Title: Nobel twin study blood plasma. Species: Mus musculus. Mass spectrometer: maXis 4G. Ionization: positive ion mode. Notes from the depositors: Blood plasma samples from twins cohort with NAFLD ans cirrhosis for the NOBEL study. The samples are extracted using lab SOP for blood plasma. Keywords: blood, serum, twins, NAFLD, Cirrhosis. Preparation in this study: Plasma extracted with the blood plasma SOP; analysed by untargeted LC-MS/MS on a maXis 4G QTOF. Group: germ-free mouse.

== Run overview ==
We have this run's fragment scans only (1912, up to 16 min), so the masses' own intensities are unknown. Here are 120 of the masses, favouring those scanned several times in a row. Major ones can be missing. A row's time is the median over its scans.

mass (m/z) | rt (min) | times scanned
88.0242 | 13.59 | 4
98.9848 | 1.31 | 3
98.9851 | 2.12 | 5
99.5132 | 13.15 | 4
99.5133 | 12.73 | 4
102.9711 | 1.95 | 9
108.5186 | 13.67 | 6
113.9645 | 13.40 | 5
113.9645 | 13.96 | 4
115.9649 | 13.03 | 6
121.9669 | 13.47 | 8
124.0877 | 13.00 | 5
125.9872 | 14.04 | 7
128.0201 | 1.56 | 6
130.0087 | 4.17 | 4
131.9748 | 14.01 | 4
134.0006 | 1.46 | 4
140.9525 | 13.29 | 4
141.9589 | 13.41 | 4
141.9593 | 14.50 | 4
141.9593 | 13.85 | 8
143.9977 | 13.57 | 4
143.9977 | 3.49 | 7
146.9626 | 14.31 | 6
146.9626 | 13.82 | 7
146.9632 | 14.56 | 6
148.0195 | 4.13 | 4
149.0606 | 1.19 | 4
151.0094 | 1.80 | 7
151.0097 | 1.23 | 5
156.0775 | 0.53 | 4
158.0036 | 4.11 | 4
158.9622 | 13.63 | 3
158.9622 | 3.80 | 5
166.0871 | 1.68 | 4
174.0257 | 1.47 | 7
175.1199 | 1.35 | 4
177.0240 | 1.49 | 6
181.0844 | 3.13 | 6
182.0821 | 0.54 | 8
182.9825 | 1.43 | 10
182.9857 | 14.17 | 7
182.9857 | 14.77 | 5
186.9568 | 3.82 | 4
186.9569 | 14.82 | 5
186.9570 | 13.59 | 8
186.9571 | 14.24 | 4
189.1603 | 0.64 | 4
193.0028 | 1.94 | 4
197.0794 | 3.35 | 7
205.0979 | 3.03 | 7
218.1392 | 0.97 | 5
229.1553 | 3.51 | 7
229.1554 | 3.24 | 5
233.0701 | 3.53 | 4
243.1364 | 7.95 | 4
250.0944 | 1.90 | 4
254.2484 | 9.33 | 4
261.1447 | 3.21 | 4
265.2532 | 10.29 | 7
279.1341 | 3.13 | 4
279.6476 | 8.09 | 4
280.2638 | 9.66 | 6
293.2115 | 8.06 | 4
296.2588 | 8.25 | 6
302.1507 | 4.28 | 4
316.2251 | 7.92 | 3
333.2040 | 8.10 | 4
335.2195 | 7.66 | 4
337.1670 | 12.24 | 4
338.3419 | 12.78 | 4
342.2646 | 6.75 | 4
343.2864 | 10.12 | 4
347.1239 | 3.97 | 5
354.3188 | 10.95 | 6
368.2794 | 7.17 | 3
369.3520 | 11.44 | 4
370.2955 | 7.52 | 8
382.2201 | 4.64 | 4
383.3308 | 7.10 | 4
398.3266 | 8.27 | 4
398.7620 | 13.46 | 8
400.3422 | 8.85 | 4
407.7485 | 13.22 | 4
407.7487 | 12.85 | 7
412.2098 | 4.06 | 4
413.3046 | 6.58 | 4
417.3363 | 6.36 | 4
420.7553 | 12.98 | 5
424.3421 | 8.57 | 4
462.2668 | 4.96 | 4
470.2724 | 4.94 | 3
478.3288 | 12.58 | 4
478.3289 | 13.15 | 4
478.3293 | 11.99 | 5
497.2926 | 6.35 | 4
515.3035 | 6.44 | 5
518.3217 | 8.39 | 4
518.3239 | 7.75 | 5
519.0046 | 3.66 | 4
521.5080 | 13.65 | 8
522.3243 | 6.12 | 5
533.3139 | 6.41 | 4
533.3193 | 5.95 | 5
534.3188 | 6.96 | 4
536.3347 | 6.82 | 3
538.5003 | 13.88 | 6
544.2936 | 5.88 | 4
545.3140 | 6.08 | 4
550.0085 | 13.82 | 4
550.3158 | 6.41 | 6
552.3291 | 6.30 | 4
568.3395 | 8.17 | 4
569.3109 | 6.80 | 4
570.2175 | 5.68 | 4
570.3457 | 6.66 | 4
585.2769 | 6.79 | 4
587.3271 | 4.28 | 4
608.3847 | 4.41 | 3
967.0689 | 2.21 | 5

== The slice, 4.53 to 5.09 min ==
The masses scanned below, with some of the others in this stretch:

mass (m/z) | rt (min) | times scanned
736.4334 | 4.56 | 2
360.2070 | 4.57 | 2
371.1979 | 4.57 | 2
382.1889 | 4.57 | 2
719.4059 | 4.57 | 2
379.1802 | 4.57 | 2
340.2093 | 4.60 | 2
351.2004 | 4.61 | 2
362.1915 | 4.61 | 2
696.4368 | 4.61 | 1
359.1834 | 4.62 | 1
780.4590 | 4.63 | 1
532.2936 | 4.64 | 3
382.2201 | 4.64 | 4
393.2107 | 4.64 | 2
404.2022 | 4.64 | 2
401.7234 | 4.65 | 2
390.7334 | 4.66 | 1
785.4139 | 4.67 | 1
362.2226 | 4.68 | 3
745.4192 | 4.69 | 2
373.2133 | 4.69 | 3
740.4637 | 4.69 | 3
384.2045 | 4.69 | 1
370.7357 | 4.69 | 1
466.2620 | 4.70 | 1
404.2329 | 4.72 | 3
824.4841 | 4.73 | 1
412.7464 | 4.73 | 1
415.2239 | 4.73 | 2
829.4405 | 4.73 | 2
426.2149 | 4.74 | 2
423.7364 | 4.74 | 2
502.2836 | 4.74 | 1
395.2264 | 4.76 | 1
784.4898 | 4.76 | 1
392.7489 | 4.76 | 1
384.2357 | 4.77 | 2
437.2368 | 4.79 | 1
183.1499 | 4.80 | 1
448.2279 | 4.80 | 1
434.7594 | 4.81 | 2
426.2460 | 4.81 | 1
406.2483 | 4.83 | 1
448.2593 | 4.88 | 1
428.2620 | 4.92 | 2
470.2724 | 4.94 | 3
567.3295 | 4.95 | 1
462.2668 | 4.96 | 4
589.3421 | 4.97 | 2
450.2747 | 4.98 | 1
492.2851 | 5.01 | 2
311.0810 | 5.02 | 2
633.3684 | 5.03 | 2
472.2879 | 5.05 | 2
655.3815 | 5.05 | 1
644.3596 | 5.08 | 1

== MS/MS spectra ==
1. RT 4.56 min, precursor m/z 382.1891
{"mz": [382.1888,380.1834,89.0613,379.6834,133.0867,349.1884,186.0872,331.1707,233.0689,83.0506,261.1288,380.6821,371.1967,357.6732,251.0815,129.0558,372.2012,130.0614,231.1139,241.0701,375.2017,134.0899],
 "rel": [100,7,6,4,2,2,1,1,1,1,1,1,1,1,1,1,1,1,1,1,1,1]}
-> Low-mass fragments fit 133.0867 C6H13O3+, 129.0558 C6H9O3+. Often a marker: 133.0867 (polyethylene glycol unit); isomers are possible.

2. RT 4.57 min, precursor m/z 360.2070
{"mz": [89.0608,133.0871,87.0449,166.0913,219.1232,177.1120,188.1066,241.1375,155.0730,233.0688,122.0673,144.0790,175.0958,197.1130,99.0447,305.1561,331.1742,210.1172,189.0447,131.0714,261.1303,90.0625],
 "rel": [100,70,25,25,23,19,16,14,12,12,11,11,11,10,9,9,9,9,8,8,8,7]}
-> Low-mass fragments fit 133.0871 C6H13O3+, 131.0714 C6H11O3+, 99.0447 C5H7O2+, 89.0608 C4H9O2+, 87.0449 C4H7O2+. Often a marker: 133.0871 (polyethylene glycol unit), 89.0608 (polyethylene glycol unit); isomers are possible.

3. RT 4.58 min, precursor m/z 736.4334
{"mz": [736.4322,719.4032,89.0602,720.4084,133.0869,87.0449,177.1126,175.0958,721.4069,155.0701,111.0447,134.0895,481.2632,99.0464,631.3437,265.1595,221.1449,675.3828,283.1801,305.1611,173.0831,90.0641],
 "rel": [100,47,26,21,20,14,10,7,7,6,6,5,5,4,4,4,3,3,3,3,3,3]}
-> Tentative composition C32H66NO17+.

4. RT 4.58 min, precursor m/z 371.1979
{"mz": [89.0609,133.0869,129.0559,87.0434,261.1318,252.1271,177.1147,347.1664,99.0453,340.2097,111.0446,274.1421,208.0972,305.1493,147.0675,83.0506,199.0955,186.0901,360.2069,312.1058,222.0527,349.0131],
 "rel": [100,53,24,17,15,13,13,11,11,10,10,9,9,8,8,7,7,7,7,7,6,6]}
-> Low-mass fragments fit 133.0869 C6H13O3+, 129.0559 C6H9O3+, 111.0446 C6H7O2+, 99.0453 C5H7O2+, 89.0609 C4H9O2+. Often a marker: 133.0869 (polyethylene glycol unit), 89.0609 (polyethylene glycol unit); isomers are possible.

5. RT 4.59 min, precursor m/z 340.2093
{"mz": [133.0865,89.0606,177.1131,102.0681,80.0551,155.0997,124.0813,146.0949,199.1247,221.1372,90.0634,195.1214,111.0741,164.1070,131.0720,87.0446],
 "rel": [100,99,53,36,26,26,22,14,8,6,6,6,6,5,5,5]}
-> Low-mass fragments fit 133.0865 C6H13O3+, 89.0606 C4H9O2+. Often a marker: 133.0865 (polyethylene glycol unit), 89.0606 (polyethylene glycol unit); isomers are possible.

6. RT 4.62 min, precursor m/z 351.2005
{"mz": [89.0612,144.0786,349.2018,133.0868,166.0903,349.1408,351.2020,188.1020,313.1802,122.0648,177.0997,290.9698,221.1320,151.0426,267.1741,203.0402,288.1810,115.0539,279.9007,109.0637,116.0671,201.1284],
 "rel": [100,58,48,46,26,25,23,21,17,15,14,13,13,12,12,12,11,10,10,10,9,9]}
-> Low-mass fragments fit 133.0868 C6H13O3+, 115.0539 C9H7+. Often a marker: 133.0868 (polyethylene glycol unit); isomers are possible.

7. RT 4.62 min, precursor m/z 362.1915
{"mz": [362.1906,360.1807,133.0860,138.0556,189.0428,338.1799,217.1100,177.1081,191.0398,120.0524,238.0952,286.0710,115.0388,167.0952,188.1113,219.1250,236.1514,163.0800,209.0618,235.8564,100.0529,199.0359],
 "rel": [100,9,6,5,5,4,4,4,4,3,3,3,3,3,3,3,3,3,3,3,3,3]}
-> Low-mass fragments fit 138.0556 C7H8NO2+, 115.0388 C5H7O3+.

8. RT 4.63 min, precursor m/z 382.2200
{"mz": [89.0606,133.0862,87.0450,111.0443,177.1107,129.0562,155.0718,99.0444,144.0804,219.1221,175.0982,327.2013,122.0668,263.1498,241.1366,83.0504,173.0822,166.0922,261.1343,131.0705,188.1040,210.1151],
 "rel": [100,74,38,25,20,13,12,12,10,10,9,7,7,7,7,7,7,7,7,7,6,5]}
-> Tentative composition C18H33NNaO6+. This ion alone may not settle the call. Estimated probability 0.50.
Assigned peaks:
83.0504 = C5H7O+
87.0450 = C4H7O2+
89.0606 = C4H9O2+
99.0444 = C5H7O2+
111.0443 = C6H7O2+
129.0562 = C6H9O3+
131.0705 = C6H11O3+
133.0862 = C6H13O3+
155.0718 = C8H11O3+
173.0822 = C8H13O4+
175.0982 = C8H15O4+
261.1343 = C12H21O6+
263.1498 = C12H23O6+

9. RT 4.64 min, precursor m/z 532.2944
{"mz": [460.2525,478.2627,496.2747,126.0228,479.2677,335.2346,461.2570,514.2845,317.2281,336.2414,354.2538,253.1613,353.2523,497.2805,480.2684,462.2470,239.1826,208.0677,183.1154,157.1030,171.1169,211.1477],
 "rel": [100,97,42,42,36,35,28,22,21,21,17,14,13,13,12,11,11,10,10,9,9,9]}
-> Likely formula C26H45NO8S ([M+H]+, ion C26H46NO8S+). Estimated probability 0.97.
Assigned peaks:
126.0228 = C2H8NO3S+
171.1169 = C13H15+
239.1826 = C15H27S+
317.2281 = C24H29+
353.2523 = C21H37O2S+
460.2525 = C26H38NO4S+
462.2470 = C26H38O5S+•
478.2627 = C26H40NO5S+ (3 H2O lost)
496.2747 = C26H42NO6S+ (2 H2O lost)
514.2845 = C26H44NO7S+ (H2O lost)

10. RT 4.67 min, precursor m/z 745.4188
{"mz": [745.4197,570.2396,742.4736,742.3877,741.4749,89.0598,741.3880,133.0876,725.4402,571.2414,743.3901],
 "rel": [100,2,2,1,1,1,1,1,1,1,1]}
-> Tentative composition C32H66NaO17+. A better scan would help confirm this.

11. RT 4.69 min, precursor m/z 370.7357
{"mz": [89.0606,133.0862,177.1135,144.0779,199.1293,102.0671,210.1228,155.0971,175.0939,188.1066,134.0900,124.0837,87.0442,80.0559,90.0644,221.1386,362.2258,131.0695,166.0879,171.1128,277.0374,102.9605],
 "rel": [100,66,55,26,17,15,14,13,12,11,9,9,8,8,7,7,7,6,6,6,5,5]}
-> Low-mass fragments fit 89.0606 C4H9O2+, 87.0442 C4H7O2+. Often a marker: 89.0606 (polyethylene glycol unit); isomers are possible.

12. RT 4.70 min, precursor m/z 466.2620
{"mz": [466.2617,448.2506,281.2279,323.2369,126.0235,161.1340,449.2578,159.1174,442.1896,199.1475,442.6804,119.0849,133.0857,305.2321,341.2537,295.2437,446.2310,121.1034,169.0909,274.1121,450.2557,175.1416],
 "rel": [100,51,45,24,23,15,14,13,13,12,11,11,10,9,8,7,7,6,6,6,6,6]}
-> Tentative composition C25H40NO5S+.

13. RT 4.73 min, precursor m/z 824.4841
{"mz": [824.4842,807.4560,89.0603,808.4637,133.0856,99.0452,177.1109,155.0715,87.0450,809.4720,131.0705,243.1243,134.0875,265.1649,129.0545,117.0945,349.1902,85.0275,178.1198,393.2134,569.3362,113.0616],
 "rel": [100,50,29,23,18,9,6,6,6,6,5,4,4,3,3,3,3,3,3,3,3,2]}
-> Low-mass fragments fit 155.0715 C8H11O3+, 99.0452 C5H7O2+, 89.0603 C4H9O2+, 87.0450 C4H7O2+. Often a marker: 89.0603 (polyethylene glycol unit); isomers are possible.

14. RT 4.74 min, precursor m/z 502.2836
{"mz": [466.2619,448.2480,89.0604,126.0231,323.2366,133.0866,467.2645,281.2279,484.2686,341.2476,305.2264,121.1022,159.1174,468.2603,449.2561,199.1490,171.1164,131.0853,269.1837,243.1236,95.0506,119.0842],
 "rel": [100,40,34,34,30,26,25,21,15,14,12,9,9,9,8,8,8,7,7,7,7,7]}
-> Likely formula C25H43NO7S ([M+H]+, ion C25H44NO7S+). Estimated probability 0.94.
Assigned peaks:
121.1022 = C9H13+
126.0231 = C2H8NO3S+
131.0853 = C10H11+
159.1174 = C12H15+
199.1490 = C15H19+
243.1236 = C12H19O5+
305.2264 = C23H29+
323.2366 = C23H31O+
341.2476 = C23H33O2+
466.2619 = C25H40NO5S+ (2 H2O lost)
Chance of each structure for C25H43NO7S [M+H]+:
CC(CC(=O)NCCS(=O)(=O)O)C1CCC2C3C(O)C(O)C4CC(O)CCC4(C)C3CCC12C (in silico) (0.14)
CC(CC(=O)NCCS(=O)(=O)O)C1CCC2C3C(O)CC4CC(O)CCC4(C)C3CC(O)C12C (0.06)
other (0.80)

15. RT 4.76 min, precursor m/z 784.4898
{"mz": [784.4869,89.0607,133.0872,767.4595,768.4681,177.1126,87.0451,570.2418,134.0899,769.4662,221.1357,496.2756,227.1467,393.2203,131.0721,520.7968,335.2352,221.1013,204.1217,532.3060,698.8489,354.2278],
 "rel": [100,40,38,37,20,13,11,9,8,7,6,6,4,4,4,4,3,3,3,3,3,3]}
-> Low-mass fragments fit 133.0872 C6H13O3+, 89.0607 C4H9O2+, 87.0451 C4H7O2+. Often a marker: 133.0872 (polyethylene glycol unit), 89.0607 (polyethylene glycol unit); isomers are possible.

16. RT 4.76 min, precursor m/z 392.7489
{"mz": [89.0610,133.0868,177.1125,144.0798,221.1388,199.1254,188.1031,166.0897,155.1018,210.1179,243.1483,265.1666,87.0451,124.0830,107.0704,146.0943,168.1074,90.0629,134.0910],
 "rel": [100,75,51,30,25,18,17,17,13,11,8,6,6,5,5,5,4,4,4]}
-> Low-mass fragments fit 133.0868 C6H13O3+, 87.0451 C4H7O2+. Often a marker: 133.0868 (polyethylene glycol unit); isomers are possible.

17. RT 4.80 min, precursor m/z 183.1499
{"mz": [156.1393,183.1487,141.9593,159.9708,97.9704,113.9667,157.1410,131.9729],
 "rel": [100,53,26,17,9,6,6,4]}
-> Likely formula C10H18N2O ([M+H]+, ion C10H19N2O+). Estimated probability 0.91.
Assigned peaks:
156.1393 = C9H18NO+ (HCN lost)
183.1487 = C10H19N2O+ (precursor)

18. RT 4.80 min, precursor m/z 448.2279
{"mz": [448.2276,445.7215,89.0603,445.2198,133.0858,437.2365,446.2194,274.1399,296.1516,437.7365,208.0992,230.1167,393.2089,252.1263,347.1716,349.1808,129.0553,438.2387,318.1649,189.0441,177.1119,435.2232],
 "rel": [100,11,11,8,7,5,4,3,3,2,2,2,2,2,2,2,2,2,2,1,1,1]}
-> Low-mass fragments fit 129.0553 C6H9O3+, 89.0603 C4H9O2+. Often a marker: 89.0603 (polyethylene glycol unit); isomers are possible.

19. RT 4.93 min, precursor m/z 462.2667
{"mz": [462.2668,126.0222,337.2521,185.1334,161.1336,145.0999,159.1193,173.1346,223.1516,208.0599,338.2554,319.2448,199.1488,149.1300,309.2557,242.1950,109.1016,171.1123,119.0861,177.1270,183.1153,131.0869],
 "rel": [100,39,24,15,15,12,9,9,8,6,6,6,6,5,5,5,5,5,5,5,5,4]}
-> Ion formula C26H40NO4S+; adduct and structure open. Estimated probability 0.97.
Assigned peaks:
109.1016 = C8H13+
119.0861 = C9H11+
126.0222 = C2H8NO3S+
131.0869 = C10H11+
161.1336 = C12H17+
185.1334 = C14H17+
199.1488 = C15H19+
223.1516 = C14H23S+
242.1950 = C14H28NS+
319.2448 = C24H31+
462.2668 = C26H40NO4S+ (precursor)

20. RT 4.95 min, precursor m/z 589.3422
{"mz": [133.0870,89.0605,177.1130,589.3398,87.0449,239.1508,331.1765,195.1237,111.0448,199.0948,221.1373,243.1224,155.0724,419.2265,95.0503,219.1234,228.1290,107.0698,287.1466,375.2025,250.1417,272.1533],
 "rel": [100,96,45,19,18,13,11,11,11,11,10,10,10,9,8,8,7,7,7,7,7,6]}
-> Tentative composition C26H53O14+. A better scan would help confirm this. Estimated probability 0.75.
Assigned peaks:
87.0449 = C4H7O2+
89.0605 = C4H9O2+
95.0503 = C6H7O+
107.0698 = C4H11O3+
111.0448 = C6H7O2+
133.0870 = C6H13O3+
177.1130 = C8H17O4+
195.1237 = C8H19O5+
219.1234 = C10H19O5+
239.1508 = C10H23O6+
243.1224 = C12H19O5+
589.3398 = C26H53O14+ (precursor)

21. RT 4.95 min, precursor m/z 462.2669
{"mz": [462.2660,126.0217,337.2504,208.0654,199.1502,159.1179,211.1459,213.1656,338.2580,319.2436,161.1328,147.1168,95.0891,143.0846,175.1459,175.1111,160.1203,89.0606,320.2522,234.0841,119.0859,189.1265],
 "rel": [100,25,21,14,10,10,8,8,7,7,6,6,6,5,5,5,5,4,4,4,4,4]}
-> Low-mass fragments fit 161.1328 C12H17+, 159.1179 C12H15+, 147.1168 C11H15+, 119.0859 C9H11+, 89.0606 C4H9O2+. Often a marker: 89.0606 (polyethylene glycol unit); isomers are possible.

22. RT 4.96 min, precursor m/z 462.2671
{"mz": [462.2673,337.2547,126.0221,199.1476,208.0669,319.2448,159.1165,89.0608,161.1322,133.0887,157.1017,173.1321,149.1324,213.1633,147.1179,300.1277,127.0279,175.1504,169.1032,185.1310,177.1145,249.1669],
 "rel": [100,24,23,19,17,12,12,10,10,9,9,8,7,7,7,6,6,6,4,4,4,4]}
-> Ion formula C26H40NO4S+; adduct and structure open. Estimated probability 0.96.
Assigned peaks:
126.0221 = C2H8NO3S+
147.1179 = C11H15+
149.1324 = C11H17+
157.1017 = C12H13+
161.1322 = C12H17+
249.1669 = C16H25S+
300.1277 = C14H22NO4S+
319.2448 = C24H31+
337.2547 = C24H33O+
462.2673 = C26H40NO4S+ (precursor)

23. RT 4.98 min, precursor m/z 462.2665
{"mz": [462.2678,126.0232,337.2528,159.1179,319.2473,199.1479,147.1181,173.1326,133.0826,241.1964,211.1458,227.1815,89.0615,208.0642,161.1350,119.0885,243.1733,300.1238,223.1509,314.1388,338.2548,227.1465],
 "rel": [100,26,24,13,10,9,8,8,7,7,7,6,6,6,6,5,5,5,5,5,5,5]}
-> Ion formula C26H40NO4S+; adduct and structure open. Estimated probability 0.96.
Assigned peaks:
119.0885 = C6H15S+
126.0232 = C2H8NO3S+
147.1181 = C11H15+
159.1179 = C12H15+
173.1326 = C13H17+
208.0642 = C7H14NO4S+
227.1465 = C13H23OS+
227.1815 = C17H23+
241.1964 = C18H25+
300.1238 = C17H18NO4+
314.1388 = C18H20NO4+
319.2473 = C21H35S+
337.2528 = C24H33O+
462.2678 = C26H40NO4S+ (precursor)

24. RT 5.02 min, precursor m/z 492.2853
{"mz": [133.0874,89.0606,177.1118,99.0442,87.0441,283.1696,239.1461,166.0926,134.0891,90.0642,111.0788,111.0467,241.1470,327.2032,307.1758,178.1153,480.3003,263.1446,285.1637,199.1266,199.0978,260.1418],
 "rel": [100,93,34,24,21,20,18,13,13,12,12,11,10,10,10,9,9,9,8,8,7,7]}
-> Low-mass fragments fit 89.0606 C4H9O2+, 87.0441 C4H7O2+. Often a marker: 89.0606 (polyethylene glycol unit); isomers are possible.

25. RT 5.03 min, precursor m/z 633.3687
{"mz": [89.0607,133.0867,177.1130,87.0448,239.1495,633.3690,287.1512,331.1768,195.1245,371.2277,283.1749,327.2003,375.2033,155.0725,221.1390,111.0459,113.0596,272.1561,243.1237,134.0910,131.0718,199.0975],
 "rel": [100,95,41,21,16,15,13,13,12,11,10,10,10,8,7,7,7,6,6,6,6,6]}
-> Low-mass fragments fit 133.0867 C6H13O3+, 89.0607 C4H9O2+, 87.0448 C4H7O2+. Often a marker: 133.0867 (polyethylene glycol unit), 89.0607 (polyethylene glycol unit); isomers are possible.

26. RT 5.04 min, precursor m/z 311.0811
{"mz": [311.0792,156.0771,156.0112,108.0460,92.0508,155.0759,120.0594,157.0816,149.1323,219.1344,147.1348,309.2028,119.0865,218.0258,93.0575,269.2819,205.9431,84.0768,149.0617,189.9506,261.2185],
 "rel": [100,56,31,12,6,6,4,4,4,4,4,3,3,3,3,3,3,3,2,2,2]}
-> Low-mass fragments fit 156.0771 C6H10N3O2+, 119.0865 C9H11+, 92.0508 C6H6N+. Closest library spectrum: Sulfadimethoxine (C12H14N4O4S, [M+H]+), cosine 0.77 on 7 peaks; too weak to name it.

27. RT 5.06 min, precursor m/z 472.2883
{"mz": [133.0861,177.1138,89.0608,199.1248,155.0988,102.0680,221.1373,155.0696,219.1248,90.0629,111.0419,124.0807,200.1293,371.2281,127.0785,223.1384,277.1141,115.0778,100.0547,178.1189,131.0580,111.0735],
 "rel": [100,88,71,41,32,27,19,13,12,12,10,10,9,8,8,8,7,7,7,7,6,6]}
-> Low-mass fragments fit 89.0608 C4H9O2+. Often a marker: 89.0608 (polyethylene glycol unit); isomers are possible.

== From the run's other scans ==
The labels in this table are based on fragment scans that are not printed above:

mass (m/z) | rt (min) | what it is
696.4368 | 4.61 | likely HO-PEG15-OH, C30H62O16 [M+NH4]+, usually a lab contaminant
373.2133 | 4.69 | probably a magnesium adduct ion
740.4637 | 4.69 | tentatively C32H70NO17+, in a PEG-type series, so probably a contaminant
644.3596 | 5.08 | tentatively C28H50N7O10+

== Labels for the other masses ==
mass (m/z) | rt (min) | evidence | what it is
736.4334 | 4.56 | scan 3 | tentatively C32H66NO17+
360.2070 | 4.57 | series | likely a PEG-type polymer or detergent, in a series with steps of C2H4O
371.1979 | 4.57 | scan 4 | unknown
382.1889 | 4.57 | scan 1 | unknown
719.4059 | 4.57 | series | likely a PEG-type polymer or detergent, in a series with steps of C2H4O
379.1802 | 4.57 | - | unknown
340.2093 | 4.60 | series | likely a PEG-type polymer or detergent, in a series with steps of C2H4O
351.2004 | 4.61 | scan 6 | unknown
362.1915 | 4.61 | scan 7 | unknown
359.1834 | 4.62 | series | likely a PEG-type polymer or detergent, in a series with steps of C2H4O
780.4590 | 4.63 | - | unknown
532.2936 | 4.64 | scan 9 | probably C26H45NO8S [M+H]+
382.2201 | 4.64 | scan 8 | tentatively C18H33NNaO6+, in a PEG-type series, so probably a contaminant
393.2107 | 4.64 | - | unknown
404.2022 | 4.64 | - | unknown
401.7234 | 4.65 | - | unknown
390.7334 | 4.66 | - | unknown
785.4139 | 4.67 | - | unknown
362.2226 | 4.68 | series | likely a PEG-type polymer or detergent, in a series with steps of C2H4O
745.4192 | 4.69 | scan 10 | tentatively C32H66NaO17+
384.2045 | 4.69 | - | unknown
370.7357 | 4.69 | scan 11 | unknown
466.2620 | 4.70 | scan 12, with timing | probably [M+H-2H2O]+ of the molecule that gives 502.2836 (C25H43NO7S)
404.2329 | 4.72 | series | likely a PEG-type polymer or detergent, in a series with steps of C2H4O
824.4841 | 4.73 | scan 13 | unknown
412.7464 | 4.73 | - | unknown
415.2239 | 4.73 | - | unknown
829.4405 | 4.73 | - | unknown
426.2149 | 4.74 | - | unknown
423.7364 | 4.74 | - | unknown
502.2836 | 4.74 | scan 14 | probably C25H43NO7S [M+H]+
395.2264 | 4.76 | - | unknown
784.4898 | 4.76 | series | likely a PEG-type polymer or detergent, in a series with steps of C2H4O
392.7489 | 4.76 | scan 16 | unknown
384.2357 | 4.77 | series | likely a PEG-type polymer or detergent, in a series with steps of C2H4O
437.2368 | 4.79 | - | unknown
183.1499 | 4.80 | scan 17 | probably C10H18N2O [M+H]+
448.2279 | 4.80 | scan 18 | unknown
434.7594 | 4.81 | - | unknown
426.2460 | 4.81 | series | likely a PEG-type polymer or detergent, in a series with steps of C2H4O
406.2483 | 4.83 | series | likely a PEG-type polymer or detergent, in a series with steps of C2H4O
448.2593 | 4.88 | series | likely a PEG-type polymer or detergent, in a series with steps of C2H4O
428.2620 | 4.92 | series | likely a PEG-type polymer or detergent, in a series with steps of C2H4O
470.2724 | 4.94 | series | likely a PEG-type polymer or detergent, in a series with steps of C2H4O
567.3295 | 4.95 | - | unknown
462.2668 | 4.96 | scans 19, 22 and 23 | C26H40NO4S+
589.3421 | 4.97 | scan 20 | tentatively C26H53O14+
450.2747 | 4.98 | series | likely a PEG-type polymer or detergent, in a series with steps of C2H4O
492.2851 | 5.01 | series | likely a PEG-type polymer or detergent, in a series with steps of C2H4O
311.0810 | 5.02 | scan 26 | unknown
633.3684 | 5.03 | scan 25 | unknown
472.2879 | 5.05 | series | likely a PEG-type polymer or detergent, in a series with steps of C2H4O
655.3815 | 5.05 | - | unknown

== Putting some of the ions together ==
- At 4.74 min, 2 masses probably come from one molecule, C25H43NO7S: 502.2836 [M+H]+ and 466.2620 [M+H-2H2O]+.